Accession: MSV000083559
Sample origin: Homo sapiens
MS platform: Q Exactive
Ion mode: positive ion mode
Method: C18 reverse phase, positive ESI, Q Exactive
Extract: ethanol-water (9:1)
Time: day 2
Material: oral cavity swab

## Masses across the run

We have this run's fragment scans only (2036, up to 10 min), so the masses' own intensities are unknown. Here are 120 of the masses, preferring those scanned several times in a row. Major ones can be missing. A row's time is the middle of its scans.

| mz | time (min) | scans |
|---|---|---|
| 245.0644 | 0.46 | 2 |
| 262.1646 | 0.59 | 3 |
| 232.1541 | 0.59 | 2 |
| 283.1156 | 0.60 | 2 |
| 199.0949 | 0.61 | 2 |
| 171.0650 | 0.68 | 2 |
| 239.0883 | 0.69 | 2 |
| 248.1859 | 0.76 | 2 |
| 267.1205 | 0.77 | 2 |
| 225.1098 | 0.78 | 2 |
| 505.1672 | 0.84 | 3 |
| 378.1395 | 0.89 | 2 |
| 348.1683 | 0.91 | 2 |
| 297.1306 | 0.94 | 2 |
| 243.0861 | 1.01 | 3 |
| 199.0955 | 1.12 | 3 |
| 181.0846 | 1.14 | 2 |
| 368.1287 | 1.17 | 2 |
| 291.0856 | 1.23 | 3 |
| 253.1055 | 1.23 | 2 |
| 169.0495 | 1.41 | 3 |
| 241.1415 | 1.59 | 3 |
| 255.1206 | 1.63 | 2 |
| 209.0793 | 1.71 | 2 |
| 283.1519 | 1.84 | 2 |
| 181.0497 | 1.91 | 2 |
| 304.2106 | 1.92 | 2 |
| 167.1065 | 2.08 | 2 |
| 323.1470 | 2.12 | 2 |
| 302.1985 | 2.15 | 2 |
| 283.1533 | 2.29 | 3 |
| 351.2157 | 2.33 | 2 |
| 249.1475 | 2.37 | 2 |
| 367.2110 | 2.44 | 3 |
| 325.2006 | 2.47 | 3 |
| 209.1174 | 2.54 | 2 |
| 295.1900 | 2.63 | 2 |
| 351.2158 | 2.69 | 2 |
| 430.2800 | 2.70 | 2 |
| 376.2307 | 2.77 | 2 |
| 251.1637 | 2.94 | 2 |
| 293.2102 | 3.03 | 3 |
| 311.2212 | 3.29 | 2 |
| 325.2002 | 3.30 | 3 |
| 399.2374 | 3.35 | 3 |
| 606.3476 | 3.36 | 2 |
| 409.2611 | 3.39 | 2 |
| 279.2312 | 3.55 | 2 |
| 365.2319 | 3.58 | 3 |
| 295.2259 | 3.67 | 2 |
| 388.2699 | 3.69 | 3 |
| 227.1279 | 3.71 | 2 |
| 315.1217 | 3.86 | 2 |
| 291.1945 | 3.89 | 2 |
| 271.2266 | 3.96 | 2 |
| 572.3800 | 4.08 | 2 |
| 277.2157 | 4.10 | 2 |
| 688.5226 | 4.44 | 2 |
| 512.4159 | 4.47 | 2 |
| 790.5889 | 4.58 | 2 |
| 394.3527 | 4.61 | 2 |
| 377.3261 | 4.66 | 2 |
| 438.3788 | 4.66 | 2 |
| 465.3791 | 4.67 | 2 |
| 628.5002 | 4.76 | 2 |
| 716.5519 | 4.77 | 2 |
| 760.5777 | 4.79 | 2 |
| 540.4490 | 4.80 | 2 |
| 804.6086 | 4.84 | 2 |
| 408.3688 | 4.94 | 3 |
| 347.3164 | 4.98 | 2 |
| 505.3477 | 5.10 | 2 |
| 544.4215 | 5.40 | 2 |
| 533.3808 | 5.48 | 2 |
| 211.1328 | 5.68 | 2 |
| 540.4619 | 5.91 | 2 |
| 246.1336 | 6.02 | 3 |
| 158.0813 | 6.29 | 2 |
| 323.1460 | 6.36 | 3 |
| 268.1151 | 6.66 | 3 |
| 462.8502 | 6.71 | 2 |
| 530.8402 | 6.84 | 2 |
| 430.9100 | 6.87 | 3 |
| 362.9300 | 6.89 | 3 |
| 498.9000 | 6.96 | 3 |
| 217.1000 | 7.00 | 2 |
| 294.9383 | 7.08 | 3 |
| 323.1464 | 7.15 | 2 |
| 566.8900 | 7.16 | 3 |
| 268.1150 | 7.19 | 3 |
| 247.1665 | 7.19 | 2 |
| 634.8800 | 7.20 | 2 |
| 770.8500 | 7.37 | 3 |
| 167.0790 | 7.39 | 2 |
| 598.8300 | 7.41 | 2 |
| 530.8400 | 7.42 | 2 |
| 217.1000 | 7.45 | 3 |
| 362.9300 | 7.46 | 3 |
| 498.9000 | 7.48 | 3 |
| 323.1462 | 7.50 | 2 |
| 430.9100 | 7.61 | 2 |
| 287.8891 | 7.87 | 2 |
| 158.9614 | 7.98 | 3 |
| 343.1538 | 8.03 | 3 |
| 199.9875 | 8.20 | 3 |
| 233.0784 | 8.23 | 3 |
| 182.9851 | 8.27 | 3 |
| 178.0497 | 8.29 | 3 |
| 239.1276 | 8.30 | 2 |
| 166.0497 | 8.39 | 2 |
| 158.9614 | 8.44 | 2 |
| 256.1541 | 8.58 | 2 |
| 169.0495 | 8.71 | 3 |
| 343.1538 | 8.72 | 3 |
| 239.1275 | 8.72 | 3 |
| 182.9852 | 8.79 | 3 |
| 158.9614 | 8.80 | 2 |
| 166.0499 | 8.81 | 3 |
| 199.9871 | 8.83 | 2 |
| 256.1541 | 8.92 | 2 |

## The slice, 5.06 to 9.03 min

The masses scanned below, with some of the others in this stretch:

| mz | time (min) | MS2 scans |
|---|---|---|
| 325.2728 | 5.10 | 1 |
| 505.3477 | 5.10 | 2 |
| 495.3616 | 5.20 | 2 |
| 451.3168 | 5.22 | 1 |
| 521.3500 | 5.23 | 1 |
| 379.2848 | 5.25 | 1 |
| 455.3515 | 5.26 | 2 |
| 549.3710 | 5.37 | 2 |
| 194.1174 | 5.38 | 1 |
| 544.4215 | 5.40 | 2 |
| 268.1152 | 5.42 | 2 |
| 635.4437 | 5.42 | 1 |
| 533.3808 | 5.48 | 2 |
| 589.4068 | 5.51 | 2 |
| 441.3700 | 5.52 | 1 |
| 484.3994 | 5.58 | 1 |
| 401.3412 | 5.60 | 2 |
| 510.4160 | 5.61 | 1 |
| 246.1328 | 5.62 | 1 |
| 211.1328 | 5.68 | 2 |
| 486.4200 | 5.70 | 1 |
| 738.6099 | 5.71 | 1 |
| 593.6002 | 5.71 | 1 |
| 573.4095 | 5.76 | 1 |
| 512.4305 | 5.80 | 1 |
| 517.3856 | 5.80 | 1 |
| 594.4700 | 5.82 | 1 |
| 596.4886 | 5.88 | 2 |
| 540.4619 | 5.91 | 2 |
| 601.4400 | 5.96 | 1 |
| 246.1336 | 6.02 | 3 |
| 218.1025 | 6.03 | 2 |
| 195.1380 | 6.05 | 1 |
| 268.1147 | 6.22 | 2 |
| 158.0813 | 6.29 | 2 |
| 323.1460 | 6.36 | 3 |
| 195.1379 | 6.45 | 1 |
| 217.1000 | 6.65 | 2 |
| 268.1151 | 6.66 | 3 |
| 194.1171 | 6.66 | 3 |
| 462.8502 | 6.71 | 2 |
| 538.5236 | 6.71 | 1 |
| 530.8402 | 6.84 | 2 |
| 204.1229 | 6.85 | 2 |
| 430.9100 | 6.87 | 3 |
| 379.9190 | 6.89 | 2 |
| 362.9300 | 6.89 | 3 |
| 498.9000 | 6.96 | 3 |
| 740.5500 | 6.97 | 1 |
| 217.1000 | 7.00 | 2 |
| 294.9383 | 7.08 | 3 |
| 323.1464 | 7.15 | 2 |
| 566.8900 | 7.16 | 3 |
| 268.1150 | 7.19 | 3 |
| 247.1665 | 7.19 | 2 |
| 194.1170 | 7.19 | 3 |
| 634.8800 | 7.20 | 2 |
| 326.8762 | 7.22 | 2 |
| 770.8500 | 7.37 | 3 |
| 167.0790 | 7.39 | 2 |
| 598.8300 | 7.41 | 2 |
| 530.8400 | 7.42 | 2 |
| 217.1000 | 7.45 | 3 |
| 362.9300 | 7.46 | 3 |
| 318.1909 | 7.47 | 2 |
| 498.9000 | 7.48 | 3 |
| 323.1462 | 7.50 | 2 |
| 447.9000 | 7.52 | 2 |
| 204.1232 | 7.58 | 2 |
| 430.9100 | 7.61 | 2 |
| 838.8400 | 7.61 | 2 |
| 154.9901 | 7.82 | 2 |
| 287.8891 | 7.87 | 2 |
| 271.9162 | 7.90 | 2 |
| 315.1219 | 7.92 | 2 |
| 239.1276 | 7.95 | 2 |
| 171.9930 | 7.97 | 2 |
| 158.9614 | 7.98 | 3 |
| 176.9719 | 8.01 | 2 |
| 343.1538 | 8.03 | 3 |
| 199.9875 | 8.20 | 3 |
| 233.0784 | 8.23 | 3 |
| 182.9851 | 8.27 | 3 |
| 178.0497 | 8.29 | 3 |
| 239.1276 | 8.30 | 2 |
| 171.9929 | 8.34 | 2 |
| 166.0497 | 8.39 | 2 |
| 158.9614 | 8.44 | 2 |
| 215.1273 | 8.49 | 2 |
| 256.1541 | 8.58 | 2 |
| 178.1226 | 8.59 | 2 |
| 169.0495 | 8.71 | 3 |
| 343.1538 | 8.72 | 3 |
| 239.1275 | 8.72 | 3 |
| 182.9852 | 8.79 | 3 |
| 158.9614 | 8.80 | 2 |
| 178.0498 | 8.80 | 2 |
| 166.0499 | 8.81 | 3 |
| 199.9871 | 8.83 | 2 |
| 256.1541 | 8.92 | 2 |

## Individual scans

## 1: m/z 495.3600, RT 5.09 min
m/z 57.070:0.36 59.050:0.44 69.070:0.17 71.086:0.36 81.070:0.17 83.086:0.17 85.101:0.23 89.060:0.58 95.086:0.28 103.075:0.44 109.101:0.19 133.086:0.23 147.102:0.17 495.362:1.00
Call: Low-mass fragments fit 109.101 C8H13+, 95.086 C7H11+, 89.060 C4H9O2+, 85.101 C6H13+, 83.086 C6H11+, 81.070 C6H9+, 71.086 C5H11+, 69.070 C5H9+, 59.050 C3H7O+, 57.070 C4H9+. Possible markers: 89.060 (polyethylene glycol unit).

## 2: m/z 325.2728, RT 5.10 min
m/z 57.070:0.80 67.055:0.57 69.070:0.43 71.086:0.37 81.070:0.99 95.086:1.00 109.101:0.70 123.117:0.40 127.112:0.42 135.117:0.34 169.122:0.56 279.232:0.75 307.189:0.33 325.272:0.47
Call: Level 3: related to the [M+H-H2O]+ ion of 8-hydroxy-8-(3-octyloxiran-2-yl)octanoic acid, CCCCCCCCC1OC1C(O)CCCCCCC(=O)O, with +C2H4 (+28.0313 Da). 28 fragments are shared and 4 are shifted. Ion formula C20H37O3+. Reads as C2H4 more (chain two carbons longer, or two methyls). The formula is firmer than the structure.
Peak formulas, by exact mass: m/z 325.272 C20H37O3+ precursor | m/z 279.232 C18H31O2+ loss of C2H6O | m/z 135.117 C10H15+ | m/z 123.117 C9H15+ | m/z 109.101 C8H13+ | m/z 95.086 C7H11+ | m/z 81.070 C6H9+ | m/z 71.086 C5H11+ | m/z 69.070 C5H9+ | m/z 67.055 C5H7+ | m/z 57.070 C4H9+

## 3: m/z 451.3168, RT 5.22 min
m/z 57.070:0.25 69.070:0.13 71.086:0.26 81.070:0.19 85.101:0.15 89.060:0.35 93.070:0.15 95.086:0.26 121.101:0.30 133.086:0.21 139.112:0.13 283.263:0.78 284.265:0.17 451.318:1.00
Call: Low-mass fragments fit 95.086 C7H11+, 93.070 C7H9+, 89.060 C4H9O2+, 85.101 C6H13+, 81.070 C6H9+, 71.086 C5H11+, 69.070 C5H9+, 57.070 C4H9+. Possible markers: 89.060 (polyethylene glycol unit). Ranked ion formulas (unconfirmed): C25H43N2O5+ 0.47; C23H48O6P+ 0.23.

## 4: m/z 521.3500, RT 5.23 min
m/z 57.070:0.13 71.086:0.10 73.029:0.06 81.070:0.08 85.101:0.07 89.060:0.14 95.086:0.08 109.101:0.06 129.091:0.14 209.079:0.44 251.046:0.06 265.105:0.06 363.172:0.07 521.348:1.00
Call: Low-mass fragments fit 109.101 C8H13+, 95.086 C7H11+, 89.060 C4H9O2+, 85.101 C6H13+, 81.070 C6H9+, 73.029 C3H5O2+, 71.086 C5H11+, 57.070 C4H9+. Possible markers: 89.060 (polyethylene glycol unit).

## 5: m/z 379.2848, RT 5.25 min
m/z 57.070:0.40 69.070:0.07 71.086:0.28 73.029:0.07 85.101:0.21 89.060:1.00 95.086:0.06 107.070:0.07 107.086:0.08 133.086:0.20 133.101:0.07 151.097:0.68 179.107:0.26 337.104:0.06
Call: Low-mass fragments fit 107.086 C8H11+, 107.070 C4H11O3+, 95.086 C7H11+, 89.060 C4H9O2+, 85.101 C6H13+, 73.029 C3H5O2+, 71.086 C5H11+, 69.070 C5H9+, 57.070 C4H9+. Possible markers: 89.060 (polyethylene glycol unit).

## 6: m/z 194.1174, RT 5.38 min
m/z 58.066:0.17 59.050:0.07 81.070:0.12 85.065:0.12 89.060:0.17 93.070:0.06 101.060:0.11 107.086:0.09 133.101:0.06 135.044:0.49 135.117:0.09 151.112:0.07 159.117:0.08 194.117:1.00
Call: The ion is C11H16NO2+.
Peak formulas, by exact mass: m/z 194.117 C11H16NO2+ precursor | m/z 151.112 C10H15O+ loss of HNCO | m/z 135.117 C10H15+ loss of CHNO2 | m/z 135.044 C8H7O2+ loss of C3H9N | m/z 107.086 C8H11+ loss of C3H5NO2 | m/z 101.060 C5H9O2+ loss of C6H7N | m/z 93.070 C7H9+ | m/z 85.065 C5H9O+ | m/z 81.070 C6H9+ | m/z 59.050 C3H7O+ | m/z 58.066 C3H8N+
Candidates, with the chance of each: 0.08 (3-carboxyphenyl)methyl-trimethylazanium, C[N+](C)(C)Cc1cccc(C(=O)O)c1 as [M]+ | 0.07 1,3-Benzodioxolylbutanamine, CCC(N)Cc1ccc2c(c1)OCO2 as [M+H]+ | 0.07 (4-carboxyphenyl)methyl-trimethylazanium, C[N+](C)(C)Cc1ccc(C(=O)O)cc1 as [M]+ | 0.78 none of these

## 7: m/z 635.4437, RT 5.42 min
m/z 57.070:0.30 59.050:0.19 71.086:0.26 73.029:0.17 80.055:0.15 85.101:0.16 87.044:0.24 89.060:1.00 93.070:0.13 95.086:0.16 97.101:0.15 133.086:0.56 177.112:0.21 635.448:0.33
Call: Low-mass fragments fit 97.101 C7H13+, 95.086 C7H11+, 93.070 C7H9+, 89.060 C4H9O2+, 87.044 C4H7O2+, 85.101 C6H13+, 73.029 C3H5O2+, 71.086 C5H11+, 59.050 C3H7O+, 57.070 C4H9+. Possible markers: 89.060 (polyethylene glycol unit).

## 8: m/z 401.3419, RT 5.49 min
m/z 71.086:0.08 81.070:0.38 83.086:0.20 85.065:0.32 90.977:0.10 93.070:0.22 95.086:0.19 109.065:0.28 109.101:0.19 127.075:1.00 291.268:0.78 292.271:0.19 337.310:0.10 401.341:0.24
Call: The ion is C27H45O2+.
Peak formulas, by exact mass: m/z 401.341 C27H45O2+ precursor | m/z 337.310 C22H41O2+ loss of C5H4 | m/z 291.268 C20H35O+ | m/z 127.075 C7H11O2+ | m/z 109.101 C8H13+ | m/z 109.065 C7H9O+ | m/z 95.086 C7H11+ | m/z 93.070 C7H9+ | m/z 85.065 C5H9O+ | m/z 83.086 C6H11+ | m/z 81.070 C6H9+ | m/z 71.086 C5H11+

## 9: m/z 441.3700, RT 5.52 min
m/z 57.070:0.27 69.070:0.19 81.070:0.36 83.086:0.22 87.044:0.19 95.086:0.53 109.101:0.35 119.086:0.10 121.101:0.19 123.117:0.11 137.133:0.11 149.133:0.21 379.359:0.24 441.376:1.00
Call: C30H49O2+; most likely C30H48O2 as [M+H]+. No structure assigned.
Peak formulas, by exact mass: m/z 441.376 C30H49O2+ precursor | m/z 149.133 C11H17+ | m/z 137.133 C10H17+ | m/z 123.117 C9H15+ | m/z 119.086 C9H11+ | m/z 109.101 C8H13+ | m/z 95.086 C7H11+ | m/z 87.044 C4H7O2+ | m/z 83.086 C6H11+ | m/z 81.070 C6H9+ | m/z 69.070 C5H9+ | m/z 57.070 C4H9+

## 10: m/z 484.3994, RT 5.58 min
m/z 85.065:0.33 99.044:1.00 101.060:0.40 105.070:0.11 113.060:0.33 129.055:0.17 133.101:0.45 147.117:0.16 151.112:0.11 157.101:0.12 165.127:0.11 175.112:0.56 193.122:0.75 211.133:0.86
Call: C28H54NO5+; most likely C28H50O5 as [M+NH4]+. No structure assigned.
Peak formulas, by exact mass: m/z 211.133 C12H19O3+ | m/z 193.122 C12H17O2+ | m/z 175.112 C12H15O+ | m/z 165.127 C11H17O+ | m/z 157.101 C12H13+ | m/z 151.112 C10H15O+ | m/z 147.117 C11H15+ | m/z 129.055 C6H9O3+ | m/z 113.060 C6H9O2+ | m/z 105.070 C8H9+ | m/z 101.060 C5H9O2+ | m/z 99.044 C5H7O2+ | m/z 85.065 C5H9O+

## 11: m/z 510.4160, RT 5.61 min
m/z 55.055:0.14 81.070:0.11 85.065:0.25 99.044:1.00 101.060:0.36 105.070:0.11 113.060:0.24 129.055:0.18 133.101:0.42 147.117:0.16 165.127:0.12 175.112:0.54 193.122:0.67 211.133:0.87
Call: C30H56NO5+; most likely C30H52O5 as [M+NH4]+. No structure assigned.
Peak formulas, by exact mass: m/z 211.133 C12H19O3+ | m/z 193.122 C12H17O2+ | m/z 175.112 C12H15O+ | m/z 165.127 C11H17O+ | m/z 147.117 C11H15+ | m/z 129.055 C6H9O3+ | m/z 113.060 C6H9O2+ | m/z 105.070 C8H9+ | m/z 101.060 C5H9O2+ | m/z 99.044 C5H7O2+ | m/z 85.065 C5H9O+ | m/z 81.070 C6H9+ | m/z 55.055 C4H7+

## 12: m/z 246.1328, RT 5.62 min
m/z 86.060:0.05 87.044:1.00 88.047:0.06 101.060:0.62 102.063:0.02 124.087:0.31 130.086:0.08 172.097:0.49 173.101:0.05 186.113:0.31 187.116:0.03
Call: C11H20NO5+; most likely C11H19NO5 as [M+H]+. No structure assigned. Class: Carboxylic acids and derivatives.
Peak formulas, by exact mass: m/z 186.113 C9H16NO3+ loss of C2H4O2 | m/z 172.097 C8H14NO3+ loss of C3H6O2 | m/z 130.086 C6H12NO2+ | m/z 101.060 C5H9O2+ | m/z 87.044 C4H7O2+ | m/z 86.060 C4H8NO+
Candidates for C11H19NO5 [M+H]+, with the chance of each: 0.14 CCC(=O)OCCN(CCOC(C)=O)C(C)=O (in silico) | 0.05 CCC(=O)N(CCOC(C)=O)CCOC(C)=O (in silico) | 0.81 none of these

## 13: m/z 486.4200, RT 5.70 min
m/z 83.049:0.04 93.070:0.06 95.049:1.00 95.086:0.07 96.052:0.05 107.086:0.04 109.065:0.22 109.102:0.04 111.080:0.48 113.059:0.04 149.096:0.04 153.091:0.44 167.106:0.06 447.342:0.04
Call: Low-mass fragments fit 95.086 C7H11+, 93.070 C7H9+.

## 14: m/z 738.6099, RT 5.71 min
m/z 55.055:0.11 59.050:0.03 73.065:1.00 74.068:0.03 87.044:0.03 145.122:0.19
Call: Best ion formula, uncertain: C40H84NO10+. This ion alone may not settle the call.
Peak formulas, by exact mass: m/z 145.122 C8H17O2+ | m/z 73.065 C4H9O+ | m/z 55.055 C4H7+

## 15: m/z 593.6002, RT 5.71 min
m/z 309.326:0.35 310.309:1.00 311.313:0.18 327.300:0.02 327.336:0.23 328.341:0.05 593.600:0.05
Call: Likely CCCCCCCCCCCCCCCCCC(=O)NCCNC(=O)CCCCCCCCCCCCCCCCC or a close isomer (C38H76N2O2, [M+H]+). Class: Fatty Acyls.
Peak formulas, by exact mass: m/z 593.600 C38H77N2O2+ precursor | m/z 327.336 C20H43N2O+ | m/z 310.309 C20H40NO+ | m/z 309.326 C20H41N2+

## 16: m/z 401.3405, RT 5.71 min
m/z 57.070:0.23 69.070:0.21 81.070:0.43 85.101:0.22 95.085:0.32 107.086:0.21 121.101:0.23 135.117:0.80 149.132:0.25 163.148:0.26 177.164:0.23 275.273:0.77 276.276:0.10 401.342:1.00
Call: The ion is C27H45O2+.
Peak formulas, by exact mass: m/z 401.342 C27H45O2+ precursor | m/z 275.273 C20H35+ | m/z 177.164 C13H21+ | m/z 163.148 C12H19+ | m/z 149.132 C11H17+ | m/z 135.117 C10H15+ | m/z 107.086 C8H11+ | m/z 95.085 C7H11+ | m/z 85.101 C6H13+ | m/z 81.070 C6H9+ | m/z 69.070 C5H9+ | m/z 57.070 C4H9+

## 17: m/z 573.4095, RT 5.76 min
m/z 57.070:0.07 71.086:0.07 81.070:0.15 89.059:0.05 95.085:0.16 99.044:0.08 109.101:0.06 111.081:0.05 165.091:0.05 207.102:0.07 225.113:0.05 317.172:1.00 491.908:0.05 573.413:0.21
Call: C33H58NaO6+; most likely C33H58O6 as [M+Na]+. No structure assigned. This scan alone may not settle the call.
Peak formulas, by exact mass: m/z 573.413 C33H58NaO6+ precursor | m/z 317.172 C17H26NaO4+ | m/z 225.113 C12H17O4+ | m/z 207.102 C12H15O3+ | m/z 165.091 C10H13O2+ | m/z 111.081 C7H11O+ | m/z 109.101 C8H13+ | m/z 99.044 C5H7O2+ | m/z 95.085 C7H11+ | m/z 81.070 C6H9+ | m/z 71.086 C5H11+ | m/z 57.070 C4H9+

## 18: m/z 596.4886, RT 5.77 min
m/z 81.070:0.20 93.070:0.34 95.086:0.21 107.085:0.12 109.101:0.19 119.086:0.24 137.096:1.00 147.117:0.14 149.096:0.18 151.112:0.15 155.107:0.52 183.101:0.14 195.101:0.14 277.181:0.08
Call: C35H66NO6+; most likely C35H62O6 as [M+NH4]+. No structure assigned. This scan alone may not settle the call.
Peak formulas, by exact mass: m/z 277.181 C17H25O3+ | m/z 195.101 C11H15O3+ | m/z 183.101 C10H15O3+ | m/z 155.107 C9H15O2+ | m/z 151.112 C10H15O+ | m/z 149.096 C10H13O+ | m/z 147.117 C11H15+ | m/z 137.096 C9H13O+ | m/z 119.086 C9H11+ | m/z 109.101 C8H13+ | m/z 107.085 C8H11+ | m/z 95.086 C7H11+ | m/z 93.070 C7H9+ | m/z 81.070 C6H9+

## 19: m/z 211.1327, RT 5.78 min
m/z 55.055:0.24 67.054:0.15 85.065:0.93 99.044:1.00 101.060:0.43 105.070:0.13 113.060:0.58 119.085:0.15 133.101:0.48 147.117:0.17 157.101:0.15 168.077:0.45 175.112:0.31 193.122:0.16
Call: The ion is C12H19O3+.
Peak formulas, by exact mass: m/z 193.122 C12H17O2+ loss of H2O | m/z 175.112 C12H15O+ loss of 2 H2O | m/z 157.101 C12H13+ loss of 3 H2O | m/z 147.117 C11H15+ loss of CH2O2 + H2O | m/z 119.085 C9H11+ loss of C3H8O3 | m/z 113.060 C6H9O2+ loss of C6H10O | m/z 105.070 C8H9+ | m/z 101.060 C5H9O2+ | m/z 99.044 C5H7O2+ | m/z 85.065 C5H9O+ | m/z 67.054 C5H7+ | m/z 55.055 C4H7+

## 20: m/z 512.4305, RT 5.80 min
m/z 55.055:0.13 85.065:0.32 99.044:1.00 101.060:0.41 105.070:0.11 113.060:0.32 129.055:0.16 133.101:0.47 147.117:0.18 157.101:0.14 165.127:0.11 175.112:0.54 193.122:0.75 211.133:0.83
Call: C30H58NO5+; most likely C30H54O5 as [M+NH4]+. No structure assigned.
Peak formulas, by exact mass: m/z 211.133 C12H19O3+ | m/z 193.122 C12H17O2+ | m/z 175.112 C12H15O+ | m/z 165.127 C11H17O+ | m/z 157.101 C12H13+ | m/z 147.117 C11H15+ | m/z 129.055 C6H9O3+ | m/z 113.060 C6H9O2+ | m/z 105.070 C8H9+ | m/z 101.060 C5H9O2+ | m/z 99.044 C5H7O2+ | m/z 85.065 C5H9O+ | m/z 55.055 C4H7+

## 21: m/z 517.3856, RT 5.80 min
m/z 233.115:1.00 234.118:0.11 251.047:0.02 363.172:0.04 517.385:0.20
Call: Comes out with scan 20, and together they fit one molecule, C30H54O5, as [M+NH4]+ there and [M+Na]+ here. That would make the ion C30H54NaO5+.
Peak formulas, by exact mass: m/z 517.385 C30H54NaO5+ precursor | m/z 233.115 C12H18NaO3+

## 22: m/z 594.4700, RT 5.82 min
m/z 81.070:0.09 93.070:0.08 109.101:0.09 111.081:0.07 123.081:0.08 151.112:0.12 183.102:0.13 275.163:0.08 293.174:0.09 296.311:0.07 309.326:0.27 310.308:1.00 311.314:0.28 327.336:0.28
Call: The ion is C35H64NO6+. This scan alone may not settle the call.

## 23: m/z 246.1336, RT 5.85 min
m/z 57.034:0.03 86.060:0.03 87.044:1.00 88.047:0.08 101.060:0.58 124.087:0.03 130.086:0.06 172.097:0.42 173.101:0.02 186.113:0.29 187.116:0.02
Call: C11H20NO5+; most likely C11H19NO5 as [M+H]+. No structure assigned. Class: Carboxylic acids and derivatives.
Peak formulas, by exact mass: m/z 186.113 C9H16NO3+ loss of C2H4O2 | m/z 172.097 C8H14NO3+ loss of C3H6O2 | m/z 130.086 C6H12NO2+ | m/z 101.060 C5H9O2+ | m/z 87.044 C4H7O2+
Candidates for C11H19NO5 [M+H]+, with the chance of each: 0.14 CCC(=O)OCCN(CCOC(C)=O)C(C)=O (in silico) | 0.05 CCC(=O)N(CCOC(C)=O)CCOC(C)=O (in silico) | 0.81 none of these

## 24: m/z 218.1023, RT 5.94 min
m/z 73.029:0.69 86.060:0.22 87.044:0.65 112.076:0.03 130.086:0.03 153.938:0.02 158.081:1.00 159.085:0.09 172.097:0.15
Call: C9H16NO5+; most likely C9H15NO5 as [M+H]+. No structure assigned.
Peak formulas, by exact mass: m/z 172.097 C8H14NO3+ loss of CH2O2 | m/z 158.081 C7H12NO3+ loss of C2H4O2 | m/z 87.044 C4H7O2+ | m/z 86.060 C4H8NO+ | m/z 73.029 C3H5O2+
Candidates for C9H15NO5 [M+H]+, with the chance of each: 0.11 2-[2-acetyloxyethyl(formyl)amino]ethyl acetate, CC(=O)OCCN(C=O)CCOC(C)=O | 0.89 none of these

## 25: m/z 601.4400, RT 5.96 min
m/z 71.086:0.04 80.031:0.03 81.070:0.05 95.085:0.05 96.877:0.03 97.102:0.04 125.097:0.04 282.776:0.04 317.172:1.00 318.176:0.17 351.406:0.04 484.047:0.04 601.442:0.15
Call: Elutes with scan 18, and together they fit one molecule, C35H62O6, as [M+NH4]+ there and [M+Na]+ here. So this ion is probably C35H62NaO6+.
Peak formulas, by exact mass: m/z 601.442 C35H62NaO6+ precursor | m/z 317.172 C17H26NaO4+ | m/z 97.102 C7H13+ | m/z 95.085 C7H11+ | m/z 81.070 C6H9+ | m/z 71.086 C5H11+

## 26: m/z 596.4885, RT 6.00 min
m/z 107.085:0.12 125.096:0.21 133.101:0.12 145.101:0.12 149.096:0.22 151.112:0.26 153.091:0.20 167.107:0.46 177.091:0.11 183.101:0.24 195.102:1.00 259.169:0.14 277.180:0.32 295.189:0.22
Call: C35H66NO6+; most likely C35H62O6 as [M+NH4]+. No structure assigned.
Peak formulas, by exact mass: m/z 295.189 C17H27O4+ | m/z 277.180 C17H25O3+ | m/z 259.169 C17H23O2+ | m/z 195.102 C11H15O3+ | m/z 183.101 C10H15O3+ | m/z 177.091 C11H13O2+ | m/z 167.107 C10H15O2+ | m/z 153.091 C9H13O2+ | m/z 151.112 C10H15O+ | m/z 149.096 C10H13O+ | m/z 145.101 C11H13+ | m/z 107.085 C8H11+

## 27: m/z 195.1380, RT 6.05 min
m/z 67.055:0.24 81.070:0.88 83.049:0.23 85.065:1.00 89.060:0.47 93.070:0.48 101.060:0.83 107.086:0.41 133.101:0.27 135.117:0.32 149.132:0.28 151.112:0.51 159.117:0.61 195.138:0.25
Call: The ion is C12H19O2+.
Peak formulas, by exact mass: m/z 195.138 C12H19O2+ precursor | m/z 159.117 C12H15+ loss of 2 H2O | m/z 151.112 C10H15O+ loss of C2H4O | m/z 149.132 C11H17+ loss of CH2O2 | m/z 135.117 C10H15+ loss of C2H4O2 | m/z 107.086 C8H11+ loss of C4H8O2 | m/z 101.060 C5H9O2+ loss of C7H10 | m/z 93.070 C7H9+ | m/z 85.065 C5H9O+ | m/z 83.049 C5H7O+ | m/z 81.070 C6H9+ | m/z 67.055 C5H7+

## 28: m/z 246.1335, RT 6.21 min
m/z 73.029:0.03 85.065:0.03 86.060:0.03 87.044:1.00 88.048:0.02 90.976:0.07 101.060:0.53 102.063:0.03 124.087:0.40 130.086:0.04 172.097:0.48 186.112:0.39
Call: C11H20NO5+; most likely C11H19NO5 as [M+H]+. No structure assigned.
Peak formulas, by exact mass: m/z 186.112 C9H16NO3+ loss of C2H4O2 | m/z 172.097 C8H14NO3+ loss of C3H6O2 | m/z 101.060 C5H9O2+ | m/z 87.044 C4H7O2+
Candidates for C11H19NO5 [M+H]+, with the chance of each: 0.14 CCC(=O)OCCN(CCOC(C)=O)C(C)=O (in silico) | 0.05 CCC(=O)N(CCOC(C)=O)CCOC(C)=O (in silico) | 0.81 none of these

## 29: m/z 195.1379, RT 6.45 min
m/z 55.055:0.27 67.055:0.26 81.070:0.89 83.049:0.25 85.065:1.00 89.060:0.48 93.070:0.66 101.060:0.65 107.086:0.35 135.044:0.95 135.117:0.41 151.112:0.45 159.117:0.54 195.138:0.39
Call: The ion is C12H19O2+.
Peak formulas, by exact mass: m/z 195.138 C12H19O2+ precursor | m/z 159.117 C12H15+ loss of 2 H2O | m/z 151.112 C10H15O+ loss of C2H4O | m/z 135.117 C10H15+ loss of C2H4O2 | m/z 107.086 C8H11+ loss of C4H8O2 | m/z 101.060 C5H9O2+ loss of C7H10 | m/z 93.070 C7H9+ | m/z 85.065 C5H9O+ | m/z 83.049 C5H7O+ | m/z 81.070 C6H9+ | m/z 67.055 C5H7+ | m/z 55.055 C4H7+

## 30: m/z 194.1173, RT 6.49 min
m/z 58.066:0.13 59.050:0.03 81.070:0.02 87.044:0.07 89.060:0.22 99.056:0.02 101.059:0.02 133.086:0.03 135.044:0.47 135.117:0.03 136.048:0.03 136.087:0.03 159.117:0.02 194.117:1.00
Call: The ion is C11H16NO2+.
Peak formulas, by exact mass: m/z 194.117 C11H16NO2+ precursor | m/z 135.117 C10H15+ loss of CHNO2 | m/z 135.044 C8H7O2+ loss of C3H9N | m/z 87.044 C4H7O2+ | m/z 59.050 C3H7O+ | m/z 58.066 C3H8N+
Candidates for C11H16NO2 [M]+, with the chance of each: 0.15 (4-carboxyphenyl)methyl-trimethylazanium, C[N+](C)(C)Cc1ccc(C(=O)O)cc1 | 0.85 none of these

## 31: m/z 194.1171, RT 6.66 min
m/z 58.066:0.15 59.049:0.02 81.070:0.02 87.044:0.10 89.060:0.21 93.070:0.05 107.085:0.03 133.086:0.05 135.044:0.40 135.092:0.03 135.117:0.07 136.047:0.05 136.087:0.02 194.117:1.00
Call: The ion is C11H16NO2+.
Peak formulas, by exact mass: m/z 194.117 C11H16NO2+ precursor | m/z 135.117 C10H15+ loss of CHNO2 | m/z 135.044 C8H7O2+ loss of C3H9N | m/z 107.085 C8H11+ loss of C3H5NO2 | m/z 93.070 C7H9+ | m/z 87.044 C4H7O2+ | m/z 81.070 C6H9+ | m/z 59.049 C3H7O+ | m/z 58.066 C3H8N+
Candidates for C11H16NO2 [M]+, with the chance of each: 0.15 (4-carboxyphenyl)methyl-trimethylazanium, C[N+](C)(C)Cc1ccc(C(=O)O)cc1 | 0.85 none of these

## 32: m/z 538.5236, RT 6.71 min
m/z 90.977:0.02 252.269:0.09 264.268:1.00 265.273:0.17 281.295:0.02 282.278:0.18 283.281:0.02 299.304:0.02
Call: Likely the lipid Cer 34:1;O2 (C34H67NO3, [M+H]+).
Peak formulas, by exact mass: m/z 282.278 C18H36NO+ | m/z 264.268 C18H34N+ | m/z 252.269 C17H34N+

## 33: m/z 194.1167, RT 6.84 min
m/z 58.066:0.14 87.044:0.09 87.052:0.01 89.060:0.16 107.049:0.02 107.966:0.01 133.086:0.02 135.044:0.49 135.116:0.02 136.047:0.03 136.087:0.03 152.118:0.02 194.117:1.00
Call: The ion is C11H16NO2+.
Peak formulas, by exact mass: m/z 194.117 C11H16NO2+ precursor | m/z 135.116 C10H15+ loss of CHNO2 | m/z 135.044 C8H7O2+ loss of C3H9N | m/z 107.049 C7H7O+ loss of C4H9NO | m/z 87.044 C4H7O2+ | m/z 58.066 C3H8N+
Candidates for C11H16NO2 [M]+, with the chance of each: 0.36 (4-carboxyphenyl)methyl-trimethylazanium, C[N+](C)(C)Cc1ccc(C(=O)O)cc1 | 0.64 none of these

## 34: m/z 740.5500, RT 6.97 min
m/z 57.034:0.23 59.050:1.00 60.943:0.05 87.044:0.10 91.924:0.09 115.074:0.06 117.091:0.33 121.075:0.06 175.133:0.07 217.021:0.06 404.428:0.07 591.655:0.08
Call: Low-mass fragments fit 121.075 C7H9N2+, 87.044 C4H7O2+, 59.050 C3H7O+, 57.034 C3H5O+. Ranked ion formulas (unconfirmed): C38H78NO12+ 0.46; C45H74NO7+ 0.08.

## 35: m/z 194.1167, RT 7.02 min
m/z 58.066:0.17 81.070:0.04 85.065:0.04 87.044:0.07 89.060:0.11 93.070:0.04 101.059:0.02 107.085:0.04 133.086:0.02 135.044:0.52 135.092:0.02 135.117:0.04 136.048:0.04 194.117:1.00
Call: The ion is C11H16NO2+.
Peak formulas, by exact mass: m/z 194.117 C11H16NO2+ precursor | m/z 135.117 C10H15+ loss of CHNO2 | m/z 135.044 C8H7O2+ loss of C3H9N | m/z 107.085 C8H11+ loss of C3H5NO2 | m/z 93.070 C7H9+ | m/z 87.044 C4H7O2+ | m/z 85.065 C5H9O+ | m/z 81.070 C6H9+ | m/z 58.066 C3H8N+
Candidates for C11H16NO2 [M]+, with the chance of each: 0.15 (4-carboxyphenyl)methyl-trimethylazanium, C[N+](C)(C)Cc1ccc(C(=O)O)cc1 | 0.85 none of these

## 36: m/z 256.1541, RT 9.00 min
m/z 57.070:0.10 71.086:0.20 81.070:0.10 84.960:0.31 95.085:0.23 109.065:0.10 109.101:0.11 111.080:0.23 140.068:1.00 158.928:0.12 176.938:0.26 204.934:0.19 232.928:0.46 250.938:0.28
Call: Best ion formula, uncertain: C13H22NO4+. This ion alone may not settle the call. Some main peaks are unassigned, so the spectrum may be mixed.

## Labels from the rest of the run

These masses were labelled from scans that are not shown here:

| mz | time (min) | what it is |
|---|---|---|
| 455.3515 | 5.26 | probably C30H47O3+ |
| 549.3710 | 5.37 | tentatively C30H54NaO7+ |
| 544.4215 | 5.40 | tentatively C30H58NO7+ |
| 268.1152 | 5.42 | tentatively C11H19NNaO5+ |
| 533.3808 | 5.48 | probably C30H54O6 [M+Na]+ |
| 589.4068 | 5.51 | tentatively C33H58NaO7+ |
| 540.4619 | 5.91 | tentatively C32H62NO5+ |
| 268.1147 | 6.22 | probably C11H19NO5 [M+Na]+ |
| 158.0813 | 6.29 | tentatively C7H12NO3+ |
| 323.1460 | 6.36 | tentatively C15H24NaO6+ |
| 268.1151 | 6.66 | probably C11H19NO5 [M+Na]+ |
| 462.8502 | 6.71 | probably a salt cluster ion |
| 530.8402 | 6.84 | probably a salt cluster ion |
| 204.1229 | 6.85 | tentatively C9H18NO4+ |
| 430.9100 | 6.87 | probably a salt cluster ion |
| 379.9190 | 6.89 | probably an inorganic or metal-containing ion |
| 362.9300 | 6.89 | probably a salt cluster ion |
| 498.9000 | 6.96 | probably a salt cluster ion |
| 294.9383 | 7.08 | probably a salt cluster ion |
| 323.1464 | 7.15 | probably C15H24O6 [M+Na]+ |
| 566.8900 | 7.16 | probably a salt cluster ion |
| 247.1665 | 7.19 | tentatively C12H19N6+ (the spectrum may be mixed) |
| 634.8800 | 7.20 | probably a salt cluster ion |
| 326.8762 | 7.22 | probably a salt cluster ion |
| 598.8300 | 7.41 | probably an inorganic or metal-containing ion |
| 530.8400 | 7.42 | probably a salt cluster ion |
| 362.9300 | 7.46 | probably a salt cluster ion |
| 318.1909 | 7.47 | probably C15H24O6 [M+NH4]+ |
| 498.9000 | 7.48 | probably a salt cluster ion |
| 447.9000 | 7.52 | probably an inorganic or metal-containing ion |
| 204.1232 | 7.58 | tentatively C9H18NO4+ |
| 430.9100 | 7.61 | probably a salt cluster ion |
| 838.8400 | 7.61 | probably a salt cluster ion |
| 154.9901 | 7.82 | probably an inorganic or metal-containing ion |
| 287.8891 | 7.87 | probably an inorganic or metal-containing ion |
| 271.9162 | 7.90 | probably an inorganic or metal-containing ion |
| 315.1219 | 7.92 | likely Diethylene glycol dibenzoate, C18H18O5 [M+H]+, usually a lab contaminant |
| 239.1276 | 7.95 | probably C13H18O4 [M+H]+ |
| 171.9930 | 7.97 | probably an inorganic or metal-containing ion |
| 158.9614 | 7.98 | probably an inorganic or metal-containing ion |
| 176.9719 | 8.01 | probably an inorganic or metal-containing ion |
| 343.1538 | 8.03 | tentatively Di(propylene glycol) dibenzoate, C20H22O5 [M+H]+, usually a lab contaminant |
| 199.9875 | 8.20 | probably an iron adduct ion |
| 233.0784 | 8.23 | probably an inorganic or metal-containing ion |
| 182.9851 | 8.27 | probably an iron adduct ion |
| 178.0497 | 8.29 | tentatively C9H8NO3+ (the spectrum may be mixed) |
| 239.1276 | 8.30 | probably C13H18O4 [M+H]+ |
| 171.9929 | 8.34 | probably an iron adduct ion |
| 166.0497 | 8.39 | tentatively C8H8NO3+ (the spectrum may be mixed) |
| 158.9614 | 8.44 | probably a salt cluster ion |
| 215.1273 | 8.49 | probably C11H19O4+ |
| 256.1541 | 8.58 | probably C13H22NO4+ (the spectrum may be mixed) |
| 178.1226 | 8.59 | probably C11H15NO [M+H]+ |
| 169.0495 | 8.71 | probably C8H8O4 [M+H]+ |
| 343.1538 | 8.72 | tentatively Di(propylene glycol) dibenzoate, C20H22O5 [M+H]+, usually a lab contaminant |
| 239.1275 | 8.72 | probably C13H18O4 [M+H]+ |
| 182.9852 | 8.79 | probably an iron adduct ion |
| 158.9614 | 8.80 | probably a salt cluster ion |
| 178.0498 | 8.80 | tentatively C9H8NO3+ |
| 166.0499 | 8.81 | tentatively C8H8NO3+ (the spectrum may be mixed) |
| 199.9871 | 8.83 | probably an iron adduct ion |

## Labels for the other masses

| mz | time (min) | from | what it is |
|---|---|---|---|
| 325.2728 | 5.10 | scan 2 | C20H37O3+ |
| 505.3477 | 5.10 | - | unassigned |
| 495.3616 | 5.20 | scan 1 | unassigned |
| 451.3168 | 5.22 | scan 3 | unassigned |
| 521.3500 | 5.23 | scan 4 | unassigned |
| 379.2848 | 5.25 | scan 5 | unassigned |
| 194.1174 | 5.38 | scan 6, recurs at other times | C11H16NO2+ (perhaps background, or a peak's tail) |
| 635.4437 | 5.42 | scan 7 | unassigned |
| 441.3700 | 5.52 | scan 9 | probably C30H48O2 [M+H]+ |
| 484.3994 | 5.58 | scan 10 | probably C28H50O5 [M+NH4]+ |
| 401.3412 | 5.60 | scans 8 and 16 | C27H45O2+ |
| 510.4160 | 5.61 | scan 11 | probably C30H52O5 [M+NH4]+ |
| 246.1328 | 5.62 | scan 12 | probably C11H19NO5 [M+H]+ |
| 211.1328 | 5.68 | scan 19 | C12H19O3+ |
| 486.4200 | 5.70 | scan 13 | unassigned |
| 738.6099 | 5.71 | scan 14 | tentatively C40H84NO10+ |
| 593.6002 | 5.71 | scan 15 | likely CCCCCCCCCCCCCCCCCC(=O)NCCNC(=O)CCCCCCCCCCCCCCCCC or an isomer, C38H76N2O2 [M+H]+, usually a lab contaminant |
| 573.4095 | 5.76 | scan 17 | probably C33H58O6 [M+Na]+ |
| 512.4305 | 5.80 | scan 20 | probably C30H54O5 [M+NH4]+ |
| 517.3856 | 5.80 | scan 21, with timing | probably [M+Na]+ of the molecule that gives 512.4305 (C30H54O5) |
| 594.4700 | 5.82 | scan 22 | probably C35H64NO6+ |
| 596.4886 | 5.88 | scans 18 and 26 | probably C35H62O6 [M+NH4]+ |
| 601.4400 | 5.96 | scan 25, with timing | probably [M+Na]+ of the molecule that gives 596.4886 (C35H62O6) |
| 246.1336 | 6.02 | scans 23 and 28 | probably C11H19NO5 [M+H]+ |
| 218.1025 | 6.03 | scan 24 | probably C9H15NO5 [M+H]+ |
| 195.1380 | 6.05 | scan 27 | C12H19O2+ |
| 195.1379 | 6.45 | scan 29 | C12H19O2+ |
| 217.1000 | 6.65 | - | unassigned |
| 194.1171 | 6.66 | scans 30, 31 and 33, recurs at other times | C11H16NO2+ (perhaps background, or a peak's tail) |
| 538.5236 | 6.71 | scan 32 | likely Cer 34:1;O2, C34H67NO3 [M+H]+ |
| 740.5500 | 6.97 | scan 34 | unassigned |
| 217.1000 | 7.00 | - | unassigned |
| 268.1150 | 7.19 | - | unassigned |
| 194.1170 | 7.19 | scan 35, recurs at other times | C11H16NO2+ (perhaps background, or a peak's tail) |
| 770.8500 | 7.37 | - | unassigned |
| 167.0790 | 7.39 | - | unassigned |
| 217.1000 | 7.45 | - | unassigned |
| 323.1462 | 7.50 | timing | probably [M+Na]+ of the molecule that gives 318.1909 (C15H24O6) |
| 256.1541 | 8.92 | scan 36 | tentatively C13H22NO4+ (the spectrum may be mixed) |

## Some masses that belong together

- At 5.80 min, 2 masses probably come from one molecule, C30H54O5: 512.4305 [M+NH4]+ and 517.3856 [M+Na]+.
- At 5.88 min, 2 masses probably come from one molecule, C35H62O6: 596.4886 [M+NH4]+ and 601.4400 [M+Na]+.
- At 7.47 min, 2 masses probably come from one molecule, C15H24O6: 318.1909 [M+NH4]+ and 323.1462 [M+Na]+.